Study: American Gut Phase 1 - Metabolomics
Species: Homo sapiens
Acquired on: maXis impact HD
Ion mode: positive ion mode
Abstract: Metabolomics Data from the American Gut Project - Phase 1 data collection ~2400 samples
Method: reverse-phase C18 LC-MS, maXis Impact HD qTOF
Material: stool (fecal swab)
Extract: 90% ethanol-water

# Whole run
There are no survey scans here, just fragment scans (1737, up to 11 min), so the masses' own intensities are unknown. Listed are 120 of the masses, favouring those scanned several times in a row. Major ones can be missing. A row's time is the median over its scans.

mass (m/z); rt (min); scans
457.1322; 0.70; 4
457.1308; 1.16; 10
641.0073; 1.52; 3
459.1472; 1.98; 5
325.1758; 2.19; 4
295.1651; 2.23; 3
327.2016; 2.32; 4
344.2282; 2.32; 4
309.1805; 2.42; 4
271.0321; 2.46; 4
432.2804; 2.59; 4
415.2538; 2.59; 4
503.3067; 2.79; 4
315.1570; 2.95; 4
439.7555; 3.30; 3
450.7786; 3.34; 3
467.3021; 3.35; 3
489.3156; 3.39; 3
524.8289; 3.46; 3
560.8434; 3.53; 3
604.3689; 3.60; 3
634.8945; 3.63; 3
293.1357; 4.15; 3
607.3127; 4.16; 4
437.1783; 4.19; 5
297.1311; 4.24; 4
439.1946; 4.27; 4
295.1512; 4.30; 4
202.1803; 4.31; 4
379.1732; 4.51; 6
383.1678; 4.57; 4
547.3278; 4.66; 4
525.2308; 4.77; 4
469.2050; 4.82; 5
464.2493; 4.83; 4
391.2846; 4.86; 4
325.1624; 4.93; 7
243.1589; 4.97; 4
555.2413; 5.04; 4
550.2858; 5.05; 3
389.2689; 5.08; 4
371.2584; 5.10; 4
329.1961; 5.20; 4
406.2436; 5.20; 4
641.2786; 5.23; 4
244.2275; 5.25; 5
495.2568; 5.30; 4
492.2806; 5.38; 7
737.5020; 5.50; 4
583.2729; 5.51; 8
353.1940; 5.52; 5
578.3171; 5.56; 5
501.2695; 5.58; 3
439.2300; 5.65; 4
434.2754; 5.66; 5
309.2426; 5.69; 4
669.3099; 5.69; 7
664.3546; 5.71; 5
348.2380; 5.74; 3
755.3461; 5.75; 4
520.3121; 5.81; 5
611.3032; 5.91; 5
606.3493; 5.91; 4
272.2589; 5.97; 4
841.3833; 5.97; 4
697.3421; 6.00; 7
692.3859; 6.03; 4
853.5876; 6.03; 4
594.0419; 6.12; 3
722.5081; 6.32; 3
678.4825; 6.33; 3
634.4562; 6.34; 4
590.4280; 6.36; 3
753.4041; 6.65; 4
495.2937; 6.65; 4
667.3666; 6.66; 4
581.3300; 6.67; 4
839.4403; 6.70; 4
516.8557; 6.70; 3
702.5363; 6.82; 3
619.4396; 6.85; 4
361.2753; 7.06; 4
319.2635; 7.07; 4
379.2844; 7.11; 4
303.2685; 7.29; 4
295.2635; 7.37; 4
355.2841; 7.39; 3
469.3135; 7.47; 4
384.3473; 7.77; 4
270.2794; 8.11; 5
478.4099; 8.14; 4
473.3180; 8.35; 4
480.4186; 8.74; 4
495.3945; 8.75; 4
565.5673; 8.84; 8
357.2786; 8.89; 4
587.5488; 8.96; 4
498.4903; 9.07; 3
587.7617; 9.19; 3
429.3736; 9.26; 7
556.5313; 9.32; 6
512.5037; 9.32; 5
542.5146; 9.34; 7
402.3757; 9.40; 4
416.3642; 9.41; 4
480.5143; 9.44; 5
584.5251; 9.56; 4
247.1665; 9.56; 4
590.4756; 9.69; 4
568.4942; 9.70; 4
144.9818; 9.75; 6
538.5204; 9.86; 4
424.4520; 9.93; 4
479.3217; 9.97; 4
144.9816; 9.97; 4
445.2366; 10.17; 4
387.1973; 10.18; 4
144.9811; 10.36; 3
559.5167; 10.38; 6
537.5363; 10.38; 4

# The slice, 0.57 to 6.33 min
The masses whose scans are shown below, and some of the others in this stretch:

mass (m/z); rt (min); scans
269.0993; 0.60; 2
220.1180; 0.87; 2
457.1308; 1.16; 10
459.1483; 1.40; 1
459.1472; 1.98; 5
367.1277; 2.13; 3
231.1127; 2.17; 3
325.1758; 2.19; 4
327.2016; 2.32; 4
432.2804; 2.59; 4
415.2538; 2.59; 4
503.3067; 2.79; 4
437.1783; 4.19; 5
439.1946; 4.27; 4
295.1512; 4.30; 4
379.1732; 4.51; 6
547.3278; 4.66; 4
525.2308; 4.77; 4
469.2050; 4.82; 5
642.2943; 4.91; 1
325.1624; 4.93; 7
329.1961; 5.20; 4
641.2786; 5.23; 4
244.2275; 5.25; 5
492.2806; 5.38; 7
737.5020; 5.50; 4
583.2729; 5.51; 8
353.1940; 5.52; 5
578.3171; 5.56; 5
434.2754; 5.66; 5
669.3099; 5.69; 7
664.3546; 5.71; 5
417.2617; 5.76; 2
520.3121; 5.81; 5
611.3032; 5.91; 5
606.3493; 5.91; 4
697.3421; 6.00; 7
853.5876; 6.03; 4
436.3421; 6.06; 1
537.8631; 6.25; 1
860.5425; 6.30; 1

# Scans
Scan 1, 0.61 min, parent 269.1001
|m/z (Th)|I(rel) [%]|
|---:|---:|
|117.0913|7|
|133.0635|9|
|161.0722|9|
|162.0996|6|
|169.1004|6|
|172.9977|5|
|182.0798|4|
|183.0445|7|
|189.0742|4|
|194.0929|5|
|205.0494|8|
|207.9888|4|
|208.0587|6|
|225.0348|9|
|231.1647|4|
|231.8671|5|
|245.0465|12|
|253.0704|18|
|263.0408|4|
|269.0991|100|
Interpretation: Best ion formula, uncertain: C11H18NaO6+. This ion alone may not settle the call.

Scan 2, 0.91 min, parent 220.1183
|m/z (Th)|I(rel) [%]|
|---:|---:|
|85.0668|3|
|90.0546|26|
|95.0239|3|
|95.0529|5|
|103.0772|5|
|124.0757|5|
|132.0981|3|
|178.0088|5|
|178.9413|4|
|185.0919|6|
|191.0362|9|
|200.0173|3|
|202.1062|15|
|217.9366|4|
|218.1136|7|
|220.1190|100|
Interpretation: C9H18NO5+; most likely C9H17NO5 as [M+H]+. No structure assigned.

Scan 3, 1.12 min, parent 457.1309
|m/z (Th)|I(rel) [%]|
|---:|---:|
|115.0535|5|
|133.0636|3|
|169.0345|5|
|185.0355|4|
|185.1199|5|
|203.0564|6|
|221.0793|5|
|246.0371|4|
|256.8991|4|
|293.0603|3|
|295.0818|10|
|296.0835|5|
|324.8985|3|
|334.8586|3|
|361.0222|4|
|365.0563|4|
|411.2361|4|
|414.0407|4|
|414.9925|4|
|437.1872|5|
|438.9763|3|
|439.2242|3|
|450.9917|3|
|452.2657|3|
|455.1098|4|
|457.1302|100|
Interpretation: Best ion formula, uncertain: C18H26NaO12+.

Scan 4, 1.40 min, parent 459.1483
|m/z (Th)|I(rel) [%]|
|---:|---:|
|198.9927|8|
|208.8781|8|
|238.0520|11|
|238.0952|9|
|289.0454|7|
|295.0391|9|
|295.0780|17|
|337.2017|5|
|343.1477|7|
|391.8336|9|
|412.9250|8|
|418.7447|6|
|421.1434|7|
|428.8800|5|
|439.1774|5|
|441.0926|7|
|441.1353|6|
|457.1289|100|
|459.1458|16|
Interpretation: Candidate ion formulas, none certain: C20H28KN4O4S+ 0.70. The first would be C20H28N4O4S as [M+K]+. If C20H28KN4O4S+: fragment formulas: 441.1353 C20H26KN4O3S+, 337.2017 C20H25N4O+, 289.0454 C17H14KS+, 238.0952 C9H17KN3O2+.

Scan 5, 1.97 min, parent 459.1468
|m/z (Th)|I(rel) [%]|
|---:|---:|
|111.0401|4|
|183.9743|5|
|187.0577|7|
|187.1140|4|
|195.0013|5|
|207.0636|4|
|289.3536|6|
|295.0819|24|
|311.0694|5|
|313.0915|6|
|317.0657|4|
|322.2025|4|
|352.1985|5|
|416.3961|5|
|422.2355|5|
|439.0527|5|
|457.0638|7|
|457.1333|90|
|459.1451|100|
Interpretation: Candidate ion formulas, none certain: C20H28KN4O4S+ 0.63. The first would be C20H28N4O4S as [M+K]+. If C20H28KN4O4S+: fragment formulas: 322.2025 C18H28NO4+, 317.0657 C12H14KN4O4+, 295.0819 C10H16KN4O4+, 207.0636 C7H12KN4O+, 187.0577 C12H11S+.

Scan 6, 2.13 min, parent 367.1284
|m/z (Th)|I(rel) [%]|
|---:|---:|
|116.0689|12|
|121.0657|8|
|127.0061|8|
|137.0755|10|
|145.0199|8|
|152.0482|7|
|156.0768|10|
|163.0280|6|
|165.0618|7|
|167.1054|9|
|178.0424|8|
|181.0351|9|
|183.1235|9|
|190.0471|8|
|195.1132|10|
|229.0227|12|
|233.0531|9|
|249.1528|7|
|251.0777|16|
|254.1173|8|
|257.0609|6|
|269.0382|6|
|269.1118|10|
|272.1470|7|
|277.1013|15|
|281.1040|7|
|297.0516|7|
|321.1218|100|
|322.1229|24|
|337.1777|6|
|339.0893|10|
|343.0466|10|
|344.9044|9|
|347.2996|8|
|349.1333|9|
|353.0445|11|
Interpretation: C18H18F3N2O3+; most likely C18H17F3N2O3 as [M+H]+. No structure assigned. A better scan would help confirm this. (p = 0.77).
Annotated peaks: 321.1218 C17H16F3N2O+ (CH2O2 lost); 257.0609 C15H10FO3+; 251.0777 C13H10F3N2+; 229.0227 C9H4F3N2O2+; 137.0755 C9H10F+
Structure candidates for C18H17F3N2O3 [M+H]+, most likely first: Ridogrel, O=C(O)CCCCON=C(c1cccnc1)c1cccc(C(F)(F)F)c1: 0.25; not listed: 0.75

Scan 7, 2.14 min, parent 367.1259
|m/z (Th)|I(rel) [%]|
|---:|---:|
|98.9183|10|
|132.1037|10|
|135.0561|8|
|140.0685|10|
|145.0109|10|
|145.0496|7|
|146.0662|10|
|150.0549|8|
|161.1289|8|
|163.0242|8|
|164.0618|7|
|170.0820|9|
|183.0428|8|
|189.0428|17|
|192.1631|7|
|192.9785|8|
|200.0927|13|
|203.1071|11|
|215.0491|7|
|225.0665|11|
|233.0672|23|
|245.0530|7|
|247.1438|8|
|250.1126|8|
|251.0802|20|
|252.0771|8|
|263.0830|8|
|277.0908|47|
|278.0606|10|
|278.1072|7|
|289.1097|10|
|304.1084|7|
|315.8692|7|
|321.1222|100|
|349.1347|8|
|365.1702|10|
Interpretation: C18H18F3N2O3+; most likely C18H17F3N2O3 as [M+H]+. No structure assigned. A better scan would help confirm this. (p = 0.80).
Annotated peaks: 321.1222 C17H16F3N2O+ (CH2O2 lost); 289.1097 C16H16FNO3+•; 263.0830 C13H12FN2O3+; 233.0672 C10H10F3NO2+•; 215.0491 C13H8FO2+; 189.0428 C10H7NO3+•; 183.0428 C10H6F3+; 170.0820 C8H12NO3+; 150.0549 C8H8NO2+; 145.0109 C3H4F3O3+; 140.0685 C5H9F3N+
Structure candidates for C18H17F3N2O3 [M+H]+, most likely first: Ridogrel, O=C(O)CCCCON=C(c1cccnc1)c1cccc(C(F)(F)F)c1: 0.25; not listed: 0.75

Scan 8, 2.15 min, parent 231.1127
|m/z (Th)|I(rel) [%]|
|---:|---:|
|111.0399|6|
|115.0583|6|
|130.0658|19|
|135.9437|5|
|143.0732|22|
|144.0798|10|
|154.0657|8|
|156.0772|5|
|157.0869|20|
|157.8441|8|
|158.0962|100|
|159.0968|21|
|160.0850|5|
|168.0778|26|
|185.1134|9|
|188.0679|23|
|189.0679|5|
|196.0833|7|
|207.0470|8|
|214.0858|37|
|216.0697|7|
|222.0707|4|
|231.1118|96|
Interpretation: [M+H]+ of C13H14N2O2, probably Tetrahydroharman-3-carboxylic acid, CC1NC(C(=O)O)Cc2c1[nH]c1ccccc21. (p = 0.80). Likely class: Harmala alkaloids. A better scan would help confirm this.
Annotated peaks: 231.1118 C13H15N2O2+ precursor; 214.0858 C13H12NO2+ (NH3 lost); 158.0962 C11H12N+ (C2H3NO2 lost); 154.0657 C11H8N+ (C2H7NO2 lost); 143.0732 C10H9N+•; 130.0658 C9H8N+ indolylmethyl (quinolinium)
Structure candidates for C13H14N2O2 [M+H]+, most likely first: Tetrahydroharman-3-carboxylic acid, CC1NC(C(=O)O)Cc2c1[nH]c1ccccc21: 0.80; not listed: 0.20

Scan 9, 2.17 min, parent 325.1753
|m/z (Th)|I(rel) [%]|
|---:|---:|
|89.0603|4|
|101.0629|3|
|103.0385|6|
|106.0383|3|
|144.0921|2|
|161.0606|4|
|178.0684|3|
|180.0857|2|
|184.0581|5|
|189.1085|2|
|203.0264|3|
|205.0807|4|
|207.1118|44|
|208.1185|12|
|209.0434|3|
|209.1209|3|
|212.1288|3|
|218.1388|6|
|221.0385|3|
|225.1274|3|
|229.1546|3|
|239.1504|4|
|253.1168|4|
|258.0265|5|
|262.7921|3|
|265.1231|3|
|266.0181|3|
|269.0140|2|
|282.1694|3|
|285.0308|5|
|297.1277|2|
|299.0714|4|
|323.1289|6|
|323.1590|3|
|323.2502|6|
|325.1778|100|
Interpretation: C16H25N2O5+; most likely C16H24N2O5 as [M+H]+. No structure assigned. A better scan would help confirm this. (p = 0.73).
Annotated peaks: 325.1778 C16H25N2O5+ precursor; 282.1694 C15H24NO4+ (HNCO lost); 253.1168 C12H17N2O4+ (C4H8O lost); 229.1546 C11H21N2O3+ (C5H4O2 lost); 218.1388 C10H20NO4+; 212.1288 C11H18NO3+; 209.0434 C10H9O5+; 208.1185 C8H18NO5+; 207.1118 C11H15N2O2+; 205.0807 C7H13N2O5+; 180.0857 C6H14NO5+; 161.0606 C10H9O2+; 103.0385 C4H7O3+; 89.0603 C4H9O2+

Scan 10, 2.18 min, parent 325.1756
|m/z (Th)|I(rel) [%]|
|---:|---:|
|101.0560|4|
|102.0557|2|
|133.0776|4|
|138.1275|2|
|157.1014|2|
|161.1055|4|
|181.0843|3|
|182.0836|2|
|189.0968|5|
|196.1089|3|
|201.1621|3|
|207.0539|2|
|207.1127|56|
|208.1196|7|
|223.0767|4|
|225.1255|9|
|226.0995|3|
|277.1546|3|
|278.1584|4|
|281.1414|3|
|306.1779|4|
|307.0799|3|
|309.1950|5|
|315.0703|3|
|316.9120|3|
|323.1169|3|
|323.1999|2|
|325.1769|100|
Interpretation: C16H25N2O5+; most likely C16H24N2O5 as [M+H]+. No structure assigned. A better scan would help confirm this. (p = 0.73).
Annotated peaks: 325.1769 C16H25N2O5+ precursor; 277.1546 C15H21N2O3+ (CH4O2 lost); 208.1196 C11H16N2O2+•; 207.1127 C11H15N2O2+; 157.1014 C12H13+; 138.1275 C9H16N+; 102.0557 C4H8NO2+

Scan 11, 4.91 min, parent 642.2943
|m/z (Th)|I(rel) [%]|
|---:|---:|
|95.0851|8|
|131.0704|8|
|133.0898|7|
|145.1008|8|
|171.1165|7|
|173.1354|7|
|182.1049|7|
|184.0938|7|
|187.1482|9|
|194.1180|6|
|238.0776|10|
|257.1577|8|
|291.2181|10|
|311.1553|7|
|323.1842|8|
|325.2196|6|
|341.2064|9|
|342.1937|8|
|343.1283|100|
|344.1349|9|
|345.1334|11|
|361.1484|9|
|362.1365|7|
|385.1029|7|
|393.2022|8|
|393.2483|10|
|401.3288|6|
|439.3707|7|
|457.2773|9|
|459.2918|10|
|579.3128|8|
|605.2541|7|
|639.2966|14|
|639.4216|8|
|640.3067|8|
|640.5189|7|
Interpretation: Low-mass fragments fit 171.1165 C13H15+, 145.1008 C11H13+, 95.0851 C7H11+.

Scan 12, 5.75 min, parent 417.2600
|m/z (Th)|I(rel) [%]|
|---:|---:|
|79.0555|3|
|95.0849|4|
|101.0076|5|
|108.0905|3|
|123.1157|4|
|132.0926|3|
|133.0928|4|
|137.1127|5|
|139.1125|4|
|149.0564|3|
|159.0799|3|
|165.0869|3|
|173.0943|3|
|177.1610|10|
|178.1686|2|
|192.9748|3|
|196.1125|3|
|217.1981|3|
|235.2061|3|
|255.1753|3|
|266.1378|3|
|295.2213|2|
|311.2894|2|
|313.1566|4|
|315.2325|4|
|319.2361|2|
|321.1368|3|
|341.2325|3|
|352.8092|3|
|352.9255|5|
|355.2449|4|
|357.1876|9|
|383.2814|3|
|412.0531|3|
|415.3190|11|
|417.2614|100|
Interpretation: Low-mass fragments fit 139.1125 C9H15O+, 95.0849 C7H11+.

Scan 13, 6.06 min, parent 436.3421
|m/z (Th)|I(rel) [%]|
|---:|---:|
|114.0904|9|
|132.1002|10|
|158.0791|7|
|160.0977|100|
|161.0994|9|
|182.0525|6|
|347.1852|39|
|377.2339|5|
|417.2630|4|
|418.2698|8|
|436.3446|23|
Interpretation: The ion is C26H46NO4+. (p = 0.97).
Annotated peaks: 436.3446 C26H46NO4+ precursor; 160.0977 C7H14NO3+

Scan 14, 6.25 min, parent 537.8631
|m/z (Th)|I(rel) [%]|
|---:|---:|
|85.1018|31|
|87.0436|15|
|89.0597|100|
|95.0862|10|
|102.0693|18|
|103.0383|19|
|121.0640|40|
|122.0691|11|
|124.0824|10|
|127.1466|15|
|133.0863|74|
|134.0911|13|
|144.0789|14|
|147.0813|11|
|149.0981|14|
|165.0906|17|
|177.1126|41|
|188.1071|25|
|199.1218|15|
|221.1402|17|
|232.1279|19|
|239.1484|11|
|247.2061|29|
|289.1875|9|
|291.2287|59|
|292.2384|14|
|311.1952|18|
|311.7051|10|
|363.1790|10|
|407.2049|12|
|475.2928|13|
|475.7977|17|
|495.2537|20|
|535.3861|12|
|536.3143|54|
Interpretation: Low-mass fragments fit 103.0383 C4H7O3+, 95.0862 C7H11+, 89.0597 C4H9O2+, 87.0436 C4H7O2+, 85.1018 C6H13+. Often a marker: 89.0597 (polyethylene glycol unit); isomers are possible.

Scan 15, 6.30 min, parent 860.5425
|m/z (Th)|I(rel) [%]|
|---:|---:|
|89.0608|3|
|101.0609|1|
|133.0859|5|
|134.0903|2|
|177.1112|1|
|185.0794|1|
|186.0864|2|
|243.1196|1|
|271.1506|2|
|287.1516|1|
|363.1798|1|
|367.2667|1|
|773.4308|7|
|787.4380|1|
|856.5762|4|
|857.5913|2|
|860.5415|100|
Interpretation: [M+Na]+ of C43H80O15; best candidate, uncertain: CCCCCCCCCc1ccc(OCCOCCOCCOCCOCCOCCOCCOCCOCCOCCOCCOCCOCCOCCO)cc1. What was isolated is the M+1 isotope of that ion. (p = 0.60)

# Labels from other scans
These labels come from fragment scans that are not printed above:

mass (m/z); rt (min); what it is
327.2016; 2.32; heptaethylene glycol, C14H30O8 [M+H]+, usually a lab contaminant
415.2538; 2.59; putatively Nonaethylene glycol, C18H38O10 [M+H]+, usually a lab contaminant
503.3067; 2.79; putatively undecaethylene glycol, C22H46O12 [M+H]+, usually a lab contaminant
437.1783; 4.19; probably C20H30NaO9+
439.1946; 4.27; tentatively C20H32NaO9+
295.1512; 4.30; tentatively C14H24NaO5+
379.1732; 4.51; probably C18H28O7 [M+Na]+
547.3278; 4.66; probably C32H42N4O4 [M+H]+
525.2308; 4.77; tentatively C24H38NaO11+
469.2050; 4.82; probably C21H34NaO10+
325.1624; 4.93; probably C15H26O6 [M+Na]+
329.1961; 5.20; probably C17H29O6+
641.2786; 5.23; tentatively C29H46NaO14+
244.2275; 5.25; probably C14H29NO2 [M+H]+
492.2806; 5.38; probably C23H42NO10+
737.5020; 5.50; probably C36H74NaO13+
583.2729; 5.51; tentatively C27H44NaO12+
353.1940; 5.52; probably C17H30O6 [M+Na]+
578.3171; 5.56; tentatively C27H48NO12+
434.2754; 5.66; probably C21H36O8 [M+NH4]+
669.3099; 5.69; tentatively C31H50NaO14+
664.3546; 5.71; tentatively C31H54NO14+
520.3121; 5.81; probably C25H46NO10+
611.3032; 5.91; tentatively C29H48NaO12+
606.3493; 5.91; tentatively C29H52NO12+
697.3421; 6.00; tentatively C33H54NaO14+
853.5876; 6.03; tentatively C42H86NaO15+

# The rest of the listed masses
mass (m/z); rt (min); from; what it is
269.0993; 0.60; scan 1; tentatively C11H18NaO6+
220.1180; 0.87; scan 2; probably C9H17NO5 [M+H]+
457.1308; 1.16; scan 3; tentatively C18H26NaO12+
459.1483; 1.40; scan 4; no label
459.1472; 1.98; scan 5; no label
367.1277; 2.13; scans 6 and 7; probably C18H17F3N2O3 [M+H]+
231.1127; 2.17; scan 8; likely Tetrahydroharman-3-carboxylic acid, C13H14N2O2 [M+H]+
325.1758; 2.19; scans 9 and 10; probably C16H24N2O5 [M+H]+
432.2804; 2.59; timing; probably [M+NH4]+ of the molecule that gives 415.2538 (putatively Nonaethylene glycol), usually a lab contaminant
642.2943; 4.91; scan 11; no label
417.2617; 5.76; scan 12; no label
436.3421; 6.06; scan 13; C26H46NO4+
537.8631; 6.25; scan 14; no label
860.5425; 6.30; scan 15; perhaps an isotope peak of C43H80NaO15+

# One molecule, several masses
- At 2.59 min, 2 masses probably come from one molecule, putatively Nonaethylene glycol (C18H38O10), usually a lab contaminant: 415.2538 [M+H]+ and 432.2804 [M+NH4]+.